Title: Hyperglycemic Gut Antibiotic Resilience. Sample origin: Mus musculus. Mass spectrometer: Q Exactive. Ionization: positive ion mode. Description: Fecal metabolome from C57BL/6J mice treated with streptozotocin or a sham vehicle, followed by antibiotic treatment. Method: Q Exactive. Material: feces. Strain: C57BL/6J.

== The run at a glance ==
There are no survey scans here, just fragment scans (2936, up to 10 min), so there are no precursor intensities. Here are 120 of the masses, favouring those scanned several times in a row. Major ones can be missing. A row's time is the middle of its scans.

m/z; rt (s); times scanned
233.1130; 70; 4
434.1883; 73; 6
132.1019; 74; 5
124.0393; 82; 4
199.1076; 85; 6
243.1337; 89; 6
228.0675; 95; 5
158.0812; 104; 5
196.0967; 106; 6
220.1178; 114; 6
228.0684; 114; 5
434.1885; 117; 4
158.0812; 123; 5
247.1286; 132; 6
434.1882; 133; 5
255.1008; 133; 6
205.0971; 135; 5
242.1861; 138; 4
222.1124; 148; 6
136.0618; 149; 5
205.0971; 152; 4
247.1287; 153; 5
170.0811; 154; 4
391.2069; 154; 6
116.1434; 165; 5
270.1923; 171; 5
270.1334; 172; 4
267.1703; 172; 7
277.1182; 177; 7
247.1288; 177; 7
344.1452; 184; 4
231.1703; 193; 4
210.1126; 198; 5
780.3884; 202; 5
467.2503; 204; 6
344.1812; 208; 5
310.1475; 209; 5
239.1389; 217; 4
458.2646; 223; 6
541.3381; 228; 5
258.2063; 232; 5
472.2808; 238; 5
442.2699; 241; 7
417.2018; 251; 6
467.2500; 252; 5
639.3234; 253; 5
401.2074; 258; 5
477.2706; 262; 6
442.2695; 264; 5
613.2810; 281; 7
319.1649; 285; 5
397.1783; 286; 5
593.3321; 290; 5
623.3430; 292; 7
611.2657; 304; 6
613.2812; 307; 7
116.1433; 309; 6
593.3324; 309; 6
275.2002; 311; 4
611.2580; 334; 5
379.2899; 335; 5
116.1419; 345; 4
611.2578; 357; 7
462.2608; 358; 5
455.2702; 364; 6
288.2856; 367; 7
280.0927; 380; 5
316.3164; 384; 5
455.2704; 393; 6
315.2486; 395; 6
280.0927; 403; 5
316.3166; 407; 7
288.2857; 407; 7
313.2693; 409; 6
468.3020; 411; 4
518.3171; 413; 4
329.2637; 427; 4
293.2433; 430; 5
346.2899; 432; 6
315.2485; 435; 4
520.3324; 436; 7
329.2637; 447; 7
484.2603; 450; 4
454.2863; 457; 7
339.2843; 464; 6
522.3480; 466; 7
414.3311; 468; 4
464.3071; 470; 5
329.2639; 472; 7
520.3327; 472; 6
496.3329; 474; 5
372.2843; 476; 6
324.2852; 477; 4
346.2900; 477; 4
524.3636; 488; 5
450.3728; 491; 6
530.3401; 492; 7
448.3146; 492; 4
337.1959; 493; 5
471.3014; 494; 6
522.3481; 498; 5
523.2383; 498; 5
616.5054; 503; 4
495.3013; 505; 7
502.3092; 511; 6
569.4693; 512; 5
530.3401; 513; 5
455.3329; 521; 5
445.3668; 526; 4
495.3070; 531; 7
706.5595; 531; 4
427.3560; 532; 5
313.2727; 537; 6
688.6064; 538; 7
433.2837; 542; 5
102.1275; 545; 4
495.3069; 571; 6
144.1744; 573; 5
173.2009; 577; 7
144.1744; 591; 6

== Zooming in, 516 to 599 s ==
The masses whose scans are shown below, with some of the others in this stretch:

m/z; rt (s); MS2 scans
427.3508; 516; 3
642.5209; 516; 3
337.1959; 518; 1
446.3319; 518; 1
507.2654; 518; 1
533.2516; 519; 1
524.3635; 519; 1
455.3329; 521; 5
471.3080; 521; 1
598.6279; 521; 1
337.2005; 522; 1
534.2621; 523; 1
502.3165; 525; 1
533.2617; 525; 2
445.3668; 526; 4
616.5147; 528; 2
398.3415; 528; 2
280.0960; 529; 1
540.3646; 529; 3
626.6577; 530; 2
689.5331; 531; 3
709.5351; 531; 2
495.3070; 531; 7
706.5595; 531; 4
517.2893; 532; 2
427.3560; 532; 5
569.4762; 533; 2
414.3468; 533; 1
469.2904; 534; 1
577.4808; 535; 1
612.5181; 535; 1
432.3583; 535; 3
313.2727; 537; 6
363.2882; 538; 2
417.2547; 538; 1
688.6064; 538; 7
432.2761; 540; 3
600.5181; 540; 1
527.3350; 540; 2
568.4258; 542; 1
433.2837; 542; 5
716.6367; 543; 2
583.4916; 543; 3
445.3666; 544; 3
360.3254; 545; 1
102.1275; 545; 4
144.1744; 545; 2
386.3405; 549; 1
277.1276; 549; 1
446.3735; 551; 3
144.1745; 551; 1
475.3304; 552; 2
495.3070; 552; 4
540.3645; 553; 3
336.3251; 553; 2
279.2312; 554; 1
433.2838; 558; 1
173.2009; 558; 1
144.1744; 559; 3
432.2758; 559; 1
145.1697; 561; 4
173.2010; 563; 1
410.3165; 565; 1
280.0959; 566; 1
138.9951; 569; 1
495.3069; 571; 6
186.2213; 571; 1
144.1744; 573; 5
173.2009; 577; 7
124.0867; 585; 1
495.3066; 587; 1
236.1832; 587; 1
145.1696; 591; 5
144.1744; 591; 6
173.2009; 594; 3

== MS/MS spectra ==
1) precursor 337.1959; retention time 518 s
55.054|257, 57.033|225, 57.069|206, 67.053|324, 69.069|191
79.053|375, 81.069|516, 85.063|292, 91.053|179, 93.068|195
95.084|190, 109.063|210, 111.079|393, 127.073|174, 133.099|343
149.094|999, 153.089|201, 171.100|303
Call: Fragments with one fitting formula: 69.069 C5H9+, 67.053 C5H7+, 57.069 C4H9+, 57.033 C3H5O+, 55.054 C4H7+.

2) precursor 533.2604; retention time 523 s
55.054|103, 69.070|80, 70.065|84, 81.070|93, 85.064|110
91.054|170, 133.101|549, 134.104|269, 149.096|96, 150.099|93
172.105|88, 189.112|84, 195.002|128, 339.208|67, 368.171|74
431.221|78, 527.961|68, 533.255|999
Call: Fragments with one fitting formula: 149.096 C10H13O+, 133.101 C10H13+, 91.054 C7H7+, 81.070 C6H9+, 70.065 C4H8N+, 69.070 C5H9+, 55.054 C4H7+.

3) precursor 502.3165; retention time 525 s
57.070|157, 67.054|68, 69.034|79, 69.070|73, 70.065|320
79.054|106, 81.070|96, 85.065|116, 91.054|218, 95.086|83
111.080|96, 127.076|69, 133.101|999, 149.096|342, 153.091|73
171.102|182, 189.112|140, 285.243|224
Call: The ion is C29H44NO6+. Confidence 1.00.
Annotated peaks:
- 57.070: C4H9+
- 67.054: C5H7+
- 69.034: C4H5O+
- 69.070: C5H9+
- 79.054: C6H7+
- 81.070: C6H9+
- 85.065: C5H9O+
- 91.054: C7H7+
- 95.086: C7H11+
- 111.080: C7H11O+
- 127.076: C7H11O2+
- 133.101: C10H13+
- 149.096: C10H13O+
- 153.091: C9H13O2+
- 171.102: C9H15O3+
- 189.112: C9H17O4+
- 285.243: C17H33O3+

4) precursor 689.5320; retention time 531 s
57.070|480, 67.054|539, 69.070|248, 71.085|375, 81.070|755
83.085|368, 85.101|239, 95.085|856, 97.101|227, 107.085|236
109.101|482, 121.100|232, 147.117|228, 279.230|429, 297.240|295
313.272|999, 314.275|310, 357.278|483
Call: Formula candidates: C42H73O7+, score 0.38. Fragments with one fitting formula: 147.117 C11H15+, 121.100 C9H13+, 109.101 C8H13+, 107.085 C8H11+, 97.101 C7H13+, 95.085 C7H11+, 85.101 C6H13+, 83.085 C6H11+, 81.070 C6H9+, 71.085 C5H11+, 69.070 C5H9+, 67.054 C5H7+, 57.070 C4H9+.

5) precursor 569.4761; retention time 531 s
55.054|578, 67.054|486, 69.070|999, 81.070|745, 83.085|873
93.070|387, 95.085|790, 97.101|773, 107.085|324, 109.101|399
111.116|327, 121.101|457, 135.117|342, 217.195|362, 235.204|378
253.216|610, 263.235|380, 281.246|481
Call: Fragments with one fitting formula: 135.117 C10H15+, 121.101 C9H13+, 111.116 C8H15+, 109.101 C8H13+, 107.085 C8H11+, 97.101 C7H13+, 95.085 C7H11+, 93.070 C7H9+, 83.085 C6H11+, 81.070 C6H9+, 69.070 C5H9+, 67.054 C5H7+, 55.054 C4H7+.

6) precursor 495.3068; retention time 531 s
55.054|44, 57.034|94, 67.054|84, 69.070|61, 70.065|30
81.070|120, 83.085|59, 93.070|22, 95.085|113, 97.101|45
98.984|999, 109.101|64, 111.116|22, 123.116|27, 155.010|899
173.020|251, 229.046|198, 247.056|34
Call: Ion C24H48O8P+, likely [M+H]+ of C24H47O8P; structure open. Confidence 0.99.
Annotated peaks:
- 55.054: C4H7+
- 57.034: C3H5O+
- 67.054: C5H7+
- 69.070: C5H9+
- 81.070: C6H9+
- 83.085: C6H11+
- 95.085: C7H11+
- 97.101: C7H13+
- 98.984: H4O4P+
- 109.101: C8H13+
- 155.010: C3H8O5P+
- 173.020: C3H10O6P+
- 229.046: C6H14O7P+

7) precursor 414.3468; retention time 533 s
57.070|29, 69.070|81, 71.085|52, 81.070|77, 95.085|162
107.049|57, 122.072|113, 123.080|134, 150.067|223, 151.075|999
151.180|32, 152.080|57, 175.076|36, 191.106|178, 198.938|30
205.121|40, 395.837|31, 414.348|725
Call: Fragments with one fitting formula: 123.080 C8H11O+, 107.049 C7H7O+, 95.085 C7H11+, 81.070 C6H9+, 71.085 C5H11+, 69.070 C5H9+.

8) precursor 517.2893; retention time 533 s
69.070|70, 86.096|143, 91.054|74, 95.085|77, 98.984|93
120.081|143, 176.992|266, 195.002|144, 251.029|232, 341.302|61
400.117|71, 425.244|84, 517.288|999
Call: Appears at about the same time as scan 6, and the two masses fit one molecule, C24H47O8P, as [M+H]+ there and [M+Na]+ here. From this scan alone: Fragments with one fitting formula: 120.081 C8H10N+, 95.085 C7H11+, 91.054 C7H7+, 86.096 C5H12N+, 69.070 C5H9+.

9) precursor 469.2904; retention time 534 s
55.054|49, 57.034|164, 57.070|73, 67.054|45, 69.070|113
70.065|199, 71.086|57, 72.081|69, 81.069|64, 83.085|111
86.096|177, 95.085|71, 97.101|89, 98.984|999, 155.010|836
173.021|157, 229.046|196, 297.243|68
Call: Fragments with one fitting formula: 97.101 C7H13+, 95.085 C7H11+, 86.096 C5H12N+, 83.085 C6H11+, 81.069 C6H9+, 72.081 C4H10N+, 71.086 C5H11+, 70.065 C4H8N+, 69.070 C5H9+, 57.070 C4H9+, 57.034 C3H5O+.

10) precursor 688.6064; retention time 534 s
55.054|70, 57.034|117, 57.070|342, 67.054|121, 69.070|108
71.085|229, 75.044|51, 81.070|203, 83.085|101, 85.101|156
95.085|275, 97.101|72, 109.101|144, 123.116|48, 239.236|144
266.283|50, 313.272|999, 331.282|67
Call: Ion C40H82NO7+, likely [M+NH4]+ of C40H78O7; structure open. Confidence 0.90. Likely class: Glycerolipids.
Ranked candidates for C40H78O7 [M+NH4]+:
- CCCCCCCCCCCCCCCCCC(=O)OCC(O)COCC(O)COC(=O)CCCCCCCCCCCCCCC (in silico) 0.06
- CCCCCCCCCCCCCCCCCC(=O)OCC(COC(=O)CCCCCCCCCCCCCCC)OCC(O)CO 0.04
- CCCCCCCCCCCCCCCCCC(=O)OCC(CO)OC(CO)COC(=O)CCCCCCCCCCCCCCC 0.04
- something else 0.86
Annotated peaks:
- 55.054: C4H7+
- 57.034: C3H5O+
- 57.070: C4H9+
- 67.054: C5H7+
- 69.070: C5H9+
- 71.085: C5H11+
- 75.044: C3H7O2+
- 81.070: C6H9+
- 83.085: C6H11+
- 85.101: C6H13+
- 95.085: C7H11+
- 97.101: C7H13+
- 109.101: C8H13+
- 123.116: C9H15+
- 239.236: C16H31O+
- 266.283: C18H36N+
- 313.272: C19H37O3+

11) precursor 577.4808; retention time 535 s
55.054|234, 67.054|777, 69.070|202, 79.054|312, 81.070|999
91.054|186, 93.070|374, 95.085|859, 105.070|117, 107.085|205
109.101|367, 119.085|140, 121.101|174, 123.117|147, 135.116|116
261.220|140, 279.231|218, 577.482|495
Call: Tentative composition C36H65O5+. This scan alone may not settle the call. Confidence 0.88.
Annotated peaks:
- 55.054: C4H7+
- 67.054: C5H7+
- 69.070: C5H9+
- 79.054: C6H7+
- 81.070: C6H9+
- 91.054: C7H7+
- 93.070: C7H9+
- 95.085: C7H11+
- 105.070: C8H9+
- 107.085: C8H11+
- 109.101: C8H13+
- 119.085: C9H11+
- 121.101: C9H13+
- 123.117: C9H15+
- 135.116: C10H15+
- 261.220: C18H29O+
- 279.231: C18H31O2+
- 577.482: precursor

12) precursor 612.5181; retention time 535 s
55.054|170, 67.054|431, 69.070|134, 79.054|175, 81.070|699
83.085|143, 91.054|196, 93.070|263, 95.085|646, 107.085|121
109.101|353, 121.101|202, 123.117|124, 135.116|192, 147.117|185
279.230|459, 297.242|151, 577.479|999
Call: Tentative composition C36H70NO6+.
Annotated peaks:
- 55.054: C4H7+
- 67.054: C5H7+
- 69.070: C5H9+
- 79.054: C6H7+
- 81.070: C6H9+
- 83.085: C6H11+
- 91.054: C7H7+
- 93.070: C7H9+
- 95.085: C7H11+
- 107.085: C8H11+
- 109.101: C8H13+
- 121.101: C9H13+
- 123.117: C9H15+
- 135.116: C10H15+
- 147.117: C11H15+
- 279.230: C18H31O2+
- 297.242: C18H33O3+
- 577.479: C36H65O5+ loss of H2O + NH3

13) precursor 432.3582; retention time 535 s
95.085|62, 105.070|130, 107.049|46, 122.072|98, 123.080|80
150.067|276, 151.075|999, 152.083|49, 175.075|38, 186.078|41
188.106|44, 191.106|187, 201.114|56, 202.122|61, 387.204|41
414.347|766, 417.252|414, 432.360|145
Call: Losses from the precursor: H2O to 414.347. Fragments with one fitting formula: 105.070 C8H9+, 95.085 C7H11+.

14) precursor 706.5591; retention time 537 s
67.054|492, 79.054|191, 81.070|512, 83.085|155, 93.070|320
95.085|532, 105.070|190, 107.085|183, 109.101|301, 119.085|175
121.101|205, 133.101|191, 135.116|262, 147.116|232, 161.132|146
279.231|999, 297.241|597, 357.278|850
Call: Formula candidates: C42H76NO7+, score 0.57. The first would be C42H75NO7 as [M+H]+. If C42H76NO7+: assigned product ions: 357.278 C24H37O2+, 297.241 C18H33O3+, 279.231 C18H31O2+, 161.132 C12H17+, 147.116 C11H15+, 135.116 C10H15+, 133.101 C10H13+, 121.101 C9H13+, 119.085 C9H11+, 109.101 C8H13+, 107.085 C8H11+, 105.070 C8H9+, 95.085 C7H11+, 93.070 C7H9+, 83.085 C6H11+, 81.070 C6H9+, 79.054 C6H7+, 67.054 C5H7+.

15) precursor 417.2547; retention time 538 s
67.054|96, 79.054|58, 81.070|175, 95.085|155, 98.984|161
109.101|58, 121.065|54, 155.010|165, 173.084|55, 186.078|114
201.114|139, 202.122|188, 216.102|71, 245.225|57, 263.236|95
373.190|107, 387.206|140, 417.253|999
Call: Fragments with one fitting formula: 121.065 C8H9O+, 109.101 C8H13+, 95.085 C7H11+, 81.070 C6H9+, 79.054 C6H7+, 67.054 C5H7+.

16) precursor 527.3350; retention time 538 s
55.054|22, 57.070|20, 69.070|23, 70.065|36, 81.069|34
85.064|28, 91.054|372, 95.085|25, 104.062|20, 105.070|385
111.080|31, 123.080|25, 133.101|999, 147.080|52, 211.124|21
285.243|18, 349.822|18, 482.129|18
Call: Tentative composition C32H47O6+. Confidence 0.78.
Annotated peaks:
- 91.054: C7H7+
- 105.070: C8H9+
- 133.101: C10H13+
- 147.080: C10H11O+

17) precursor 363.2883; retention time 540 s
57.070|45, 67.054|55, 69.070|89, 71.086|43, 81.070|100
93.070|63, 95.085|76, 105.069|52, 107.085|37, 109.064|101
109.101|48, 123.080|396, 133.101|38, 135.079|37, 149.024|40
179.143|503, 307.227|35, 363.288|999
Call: The ion is C23H39O3+. Confidence 1.00.
Annotated peaks:
- 57.070: C4H9+
- 67.054: C5H7+
- 69.070: C5H9+
- 71.086: C5H11+
- 81.070: C6H9+
- 93.070: C7H9+
- 95.085: C7H11+
- 105.069: C8H9+
- 107.085: C8H11+
- 109.064: C7H9O+
- 109.101: C8H13+
- 123.080: C8H11O+
- 133.101: C10H13+
- 135.079: C9H11O+
- 179.143: C12H19O+
- 307.227: C19H31O3+ loss of C4H8
- 363.288: precursor

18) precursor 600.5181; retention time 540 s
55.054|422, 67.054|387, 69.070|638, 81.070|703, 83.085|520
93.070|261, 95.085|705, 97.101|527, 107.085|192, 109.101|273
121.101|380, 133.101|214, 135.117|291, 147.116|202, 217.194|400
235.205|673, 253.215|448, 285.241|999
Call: Ion C35H70NO6+, likely [M+NH4]+ of C35H66O6; structure open. Confidence 0.83.
Annotated peaks:
- 55.054: C4H7+
- 67.054: C5H7+
- 69.070: C5H9+
- 81.070: C6H9+
- 83.085: C6H11+
- 93.070: C7H9+
- 95.085: C7H11+
- 97.101: C7H13+
- 107.085: C8H11+
- 109.101: C8H13+
- 121.101: C9H13+
- 133.101: C10H13+
- 135.117: C10H15+
- 147.116: C11H15+
- 217.194: C16H25+
- 235.205: C16H27O+
- 253.215: C16H29O2+
- 285.241: C17H33O3+

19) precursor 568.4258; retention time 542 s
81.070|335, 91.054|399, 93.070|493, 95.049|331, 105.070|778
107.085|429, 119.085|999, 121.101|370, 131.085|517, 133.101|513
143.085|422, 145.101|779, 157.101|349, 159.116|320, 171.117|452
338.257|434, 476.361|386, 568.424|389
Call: Formula candidates: C38H54N3O+, score 0.29. Fragments with one fitting formula: 171.117 C13H15+, 159.116 C12H15+, 157.101 C12H13+, 145.101 C11H13+, 143.085 C11H11+, 133.101 C10H13+, 131.085 C10H11+, 121.101 C9H13+, 119.085 C9H11+, 107.085 C8H11+, 105.070 C8H9+, 95.049 C6H7O+, 93.070 C7H9+, 91.054 C7H7+, 81.070 C6H9+.

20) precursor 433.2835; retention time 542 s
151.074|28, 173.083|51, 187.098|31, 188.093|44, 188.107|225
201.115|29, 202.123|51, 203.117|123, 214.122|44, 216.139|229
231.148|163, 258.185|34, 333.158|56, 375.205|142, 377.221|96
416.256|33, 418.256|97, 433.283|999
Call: The ion is C28H37N2O2+. Confidence 0.98. Likely class: Quinolines and derivatives.
Annotated peaks:
- 151.074: C9H11O2+
- 173.083: C11H11NO+•
- 187.098: C12H13NO+•
- 188.107: C12H14NO+
- 201.115: C13H15NO+•
- 202.123: C13H16NO+
- 203.117: C12H15N2O+
- 214.122: C14H16NO+
- 231.148: C14H19N2O+
- 258.185: C17H24NO+
- 333.158: C21H21N2O2+
- 375.205: C24H27N2O2+ loss of C4H10
- 377.221: C24H29N2O2+ loss of C4H8
- 416.256: C28H34NO2+ loss of NH3
- 433.283: precursor

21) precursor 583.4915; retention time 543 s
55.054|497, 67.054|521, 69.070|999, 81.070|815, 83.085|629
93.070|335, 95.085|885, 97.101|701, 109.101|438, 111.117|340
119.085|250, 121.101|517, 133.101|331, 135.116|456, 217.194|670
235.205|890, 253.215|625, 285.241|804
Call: Comes out with scan 18, and together they fit one molecule, C35H66O6, as [M+NH4]+ there and [M+H]+ here. The ion is then C35H67O6+.
Annotated peaks:
- 55.054: C4H7+
- 67.054: C5H7+
- 69.070: C5H9+
- 81.070: C6H9+
- 83.085: C6H11+
- 93.070: C7H9+
- 95.085: C7H11+
- 97.101: C7H13+
- 109.101: C8H13+
- 111.117: C8H15+
- 119.085: C9H11+
- 121.101: C9H13+
- 133.101: C10H13+
- 135.116: C10H15+
- 217.194: C16H25+
- 235.205: C16H27O+
- 253.215: C16H29O2+
- 285.241: C17H33O3+

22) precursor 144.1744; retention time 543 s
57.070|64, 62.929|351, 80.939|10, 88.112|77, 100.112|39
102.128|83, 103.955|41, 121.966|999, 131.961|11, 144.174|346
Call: Tentative composition C9H22N+. Much of the strong signal is not assigned to this ion.

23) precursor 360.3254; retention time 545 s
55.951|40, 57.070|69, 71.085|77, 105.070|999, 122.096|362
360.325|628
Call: Ion C24H42NO+, likely [M+H]+ of C24H41NO; structure open. Confidence 0.98. Likely class: Fatty Acyls.
Annotated peaks:
- 57.070: C4H9+
- 71.085: C5H11+
- 105.070: C8H9+
- 122.096: C8H12N+
- 360.325: precursor

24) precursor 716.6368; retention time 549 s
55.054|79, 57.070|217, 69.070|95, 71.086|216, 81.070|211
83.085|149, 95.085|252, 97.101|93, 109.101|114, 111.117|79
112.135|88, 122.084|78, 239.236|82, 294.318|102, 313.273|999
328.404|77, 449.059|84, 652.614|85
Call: Formula candidates: C42H86NO7+, score 0.19. Fragments with one fitting formula: 111.117 C8H15+, 109.101 C8H13+, 97.101 C7H13+, 95.085 C7H11+, 83.085 C6H11+, 81.070 C6H9+, 71.086 C5H11+, 69.070 C5H9+, 57.070 C4H9+, 55.054 C4H7+.

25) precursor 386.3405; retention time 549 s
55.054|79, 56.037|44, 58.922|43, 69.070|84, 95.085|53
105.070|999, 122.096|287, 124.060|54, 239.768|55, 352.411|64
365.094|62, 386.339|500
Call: A weak lead: FA 18:1 amide of phenethylamine, C26H43NO, [M+H]+. Confidence 0.51.
Annotated peaks:
- 55.054: C4H7+
- 69.070: C5H9+
- 95.085: C7H11+
- 105.070: C8H9+
- 122.096: C8H12N+
- 386.339: precursor

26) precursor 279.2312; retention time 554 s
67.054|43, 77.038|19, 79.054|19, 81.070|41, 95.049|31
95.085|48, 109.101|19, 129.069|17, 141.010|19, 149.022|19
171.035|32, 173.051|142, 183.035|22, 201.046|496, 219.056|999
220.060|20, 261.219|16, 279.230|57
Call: The ion is C18H31O2+. This scan alone may not settle the call.

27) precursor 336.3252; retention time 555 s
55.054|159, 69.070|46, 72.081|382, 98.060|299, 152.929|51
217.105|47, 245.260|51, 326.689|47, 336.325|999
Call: Ion C22H42NO+, likely [M+H]+ of C22H41NO; structure open. Confidence 0.95. Likely class: Pyrrolidines.
Annotated peaks:
- 55.054: C4H7+
- 69.070: C5H9+
- 72.081: C4H10N+
- 98.060: C5H8NO+
- 336.325: precursor

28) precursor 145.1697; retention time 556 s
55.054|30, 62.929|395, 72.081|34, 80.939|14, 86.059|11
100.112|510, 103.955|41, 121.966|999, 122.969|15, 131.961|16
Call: Ion C8H21N2+, likely [M+H]+ of C8H20N2; structure open. Much of the strong signal is not assigned to this ion.

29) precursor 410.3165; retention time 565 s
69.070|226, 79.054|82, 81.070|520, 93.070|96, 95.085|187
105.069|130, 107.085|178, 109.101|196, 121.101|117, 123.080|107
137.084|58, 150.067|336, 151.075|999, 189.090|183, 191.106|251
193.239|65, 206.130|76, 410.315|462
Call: The ion is best explained as C28H42O2+.
Annotated peaks:
- 69.070: C5H9+
- 79.054: C6H7+
- 81.070: C6H9+
- 93.070: C7H9+
- 95.085: C7H11+
- 105.069: C8H9+
- 107.085: C8H11+
- 109.101: C8H13+
- 121.101: C9H13+
- 123.080: C8H11O+
- 150.067: C9H10O2+•
- 151.075: C9H11O2+
- 189.090: C12H13O2+
- 191.106: C12H15O2+
- 410.315: precursor

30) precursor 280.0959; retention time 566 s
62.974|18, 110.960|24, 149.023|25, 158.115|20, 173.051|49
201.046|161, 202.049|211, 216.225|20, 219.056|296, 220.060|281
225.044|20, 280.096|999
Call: Likely calcium adduct ion: CaC11H18N3O3+. Confidence 0.67.

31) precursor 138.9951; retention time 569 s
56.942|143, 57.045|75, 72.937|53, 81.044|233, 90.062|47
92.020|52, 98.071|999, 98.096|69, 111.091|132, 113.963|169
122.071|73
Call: Reads as inorganic or metal-containing ion. This scan alone may not settle the call. Confidence 0.78.

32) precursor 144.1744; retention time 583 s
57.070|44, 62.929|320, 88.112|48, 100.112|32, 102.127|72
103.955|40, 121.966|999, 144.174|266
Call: Tentative composition C9H22N+. Much of the strong signal is not assigned to this ion.

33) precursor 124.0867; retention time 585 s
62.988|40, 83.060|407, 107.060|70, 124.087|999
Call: The ion is C6H10N3+. Confidence 1.00.
Annotated peaks:
- 83.060: C4H7N2+ loss of C2H3N
- 107.060: C6H7N2+ loss of NH3
- 124.087: precursor

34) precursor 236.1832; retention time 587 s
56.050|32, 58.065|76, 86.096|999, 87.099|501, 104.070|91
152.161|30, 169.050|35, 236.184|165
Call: Unknown.

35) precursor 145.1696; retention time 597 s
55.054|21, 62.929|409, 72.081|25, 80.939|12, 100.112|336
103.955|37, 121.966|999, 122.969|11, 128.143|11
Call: Ion C8H21N2+, likely [M+H]+ of C8H20N2; structure open. Much of the strong signal is not assigned to this ion.

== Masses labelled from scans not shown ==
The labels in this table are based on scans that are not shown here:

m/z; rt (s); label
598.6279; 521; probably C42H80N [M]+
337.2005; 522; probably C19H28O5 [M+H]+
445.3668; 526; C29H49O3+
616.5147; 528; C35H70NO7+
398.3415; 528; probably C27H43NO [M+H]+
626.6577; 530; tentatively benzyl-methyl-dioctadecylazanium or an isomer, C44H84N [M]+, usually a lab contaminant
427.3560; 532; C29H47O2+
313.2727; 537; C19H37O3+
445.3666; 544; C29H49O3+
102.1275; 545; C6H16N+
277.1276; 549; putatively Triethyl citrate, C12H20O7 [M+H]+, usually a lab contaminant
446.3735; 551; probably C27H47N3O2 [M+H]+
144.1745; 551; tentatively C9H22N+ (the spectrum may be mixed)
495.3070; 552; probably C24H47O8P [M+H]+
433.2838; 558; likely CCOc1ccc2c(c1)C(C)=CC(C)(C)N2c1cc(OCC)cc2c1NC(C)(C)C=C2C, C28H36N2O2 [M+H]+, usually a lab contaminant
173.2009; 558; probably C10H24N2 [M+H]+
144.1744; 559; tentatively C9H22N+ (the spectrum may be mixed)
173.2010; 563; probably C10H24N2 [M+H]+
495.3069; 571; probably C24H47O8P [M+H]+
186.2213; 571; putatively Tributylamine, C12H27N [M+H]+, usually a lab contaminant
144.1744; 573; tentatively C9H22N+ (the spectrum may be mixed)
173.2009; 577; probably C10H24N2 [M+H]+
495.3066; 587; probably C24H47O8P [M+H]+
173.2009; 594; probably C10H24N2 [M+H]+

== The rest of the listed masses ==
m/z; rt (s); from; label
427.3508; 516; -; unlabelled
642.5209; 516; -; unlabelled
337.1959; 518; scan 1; unlabelled
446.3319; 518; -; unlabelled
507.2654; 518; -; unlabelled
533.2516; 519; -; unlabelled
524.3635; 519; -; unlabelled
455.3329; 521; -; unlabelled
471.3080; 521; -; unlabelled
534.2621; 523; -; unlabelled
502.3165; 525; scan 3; C29H44NO6+
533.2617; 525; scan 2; unlabelled
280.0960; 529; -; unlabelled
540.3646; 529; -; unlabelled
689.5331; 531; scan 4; unlabelled
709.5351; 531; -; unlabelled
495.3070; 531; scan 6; probably C24H47O8P [M+H]+
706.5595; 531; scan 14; unlabelled
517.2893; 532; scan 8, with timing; probably [M+Na]+ of the molecule that gives 495.3070 (C24H47O8P)
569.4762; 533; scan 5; unlabelled
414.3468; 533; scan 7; unlabelled
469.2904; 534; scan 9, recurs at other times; unlabelled (perhaps background, or a peak's tail)
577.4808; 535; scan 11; tentatively C36H65O5+
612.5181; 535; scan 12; tentatively C36H70NO6+
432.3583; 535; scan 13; unlabelled
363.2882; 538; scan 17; C23H39O3+
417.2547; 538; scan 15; unlabelled
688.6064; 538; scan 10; probably C40H78O7 [M+NH4]+
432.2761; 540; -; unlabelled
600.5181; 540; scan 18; probably C35H66O6 [M+NH4]+
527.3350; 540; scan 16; tentatively C32H47O6+
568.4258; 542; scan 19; unlabelled
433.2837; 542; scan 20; C28H37N2O2+
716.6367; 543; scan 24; unlabelled
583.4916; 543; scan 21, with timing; probably [M+H]+ of the molecule that gives 600.5181 (C35H66O6)
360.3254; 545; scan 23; probably C24H41NO [M+H]+
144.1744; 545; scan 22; tentatively C9H22N+ (the spectrum may be mixed)
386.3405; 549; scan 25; tentatively FA 18:1 amide of phenethylamine, C26H43NO [M+H]+
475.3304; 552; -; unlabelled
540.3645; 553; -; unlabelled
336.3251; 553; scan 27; probably C22H41NO [M+H]+
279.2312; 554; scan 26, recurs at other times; probably C18H31O2+ (perhaps background, or a peak's tail)
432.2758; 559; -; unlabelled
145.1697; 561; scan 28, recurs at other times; probably C8H20N2 [M+H]+ (the spectrum may be mixed) (perhaps background, or a peak's tail)
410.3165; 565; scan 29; C28H42O2+
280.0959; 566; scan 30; probably a calcium adduct ion
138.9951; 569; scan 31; probably an inorganic or metal-containing ion
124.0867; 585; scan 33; C6H10N3+
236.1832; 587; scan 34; unlabelled
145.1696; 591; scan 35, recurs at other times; probably C8H20N2 [M+H]+ (the spectrum may be mixed) (perhaps background, or a peak's tail)
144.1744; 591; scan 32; tentatively C9H22N+ (the spectrum may be mixed)

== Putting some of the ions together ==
- At 531 s, 2 masses probably come from one molecule, C24H47O8P: 495.3070 [M+H]+ and 517.2893 [M+Na]+.
- At 540 s, 2 masses probably come from one molecule, C35H66O6: 600.5181 [M+NH4]+ and 583.4916 [M+H]+.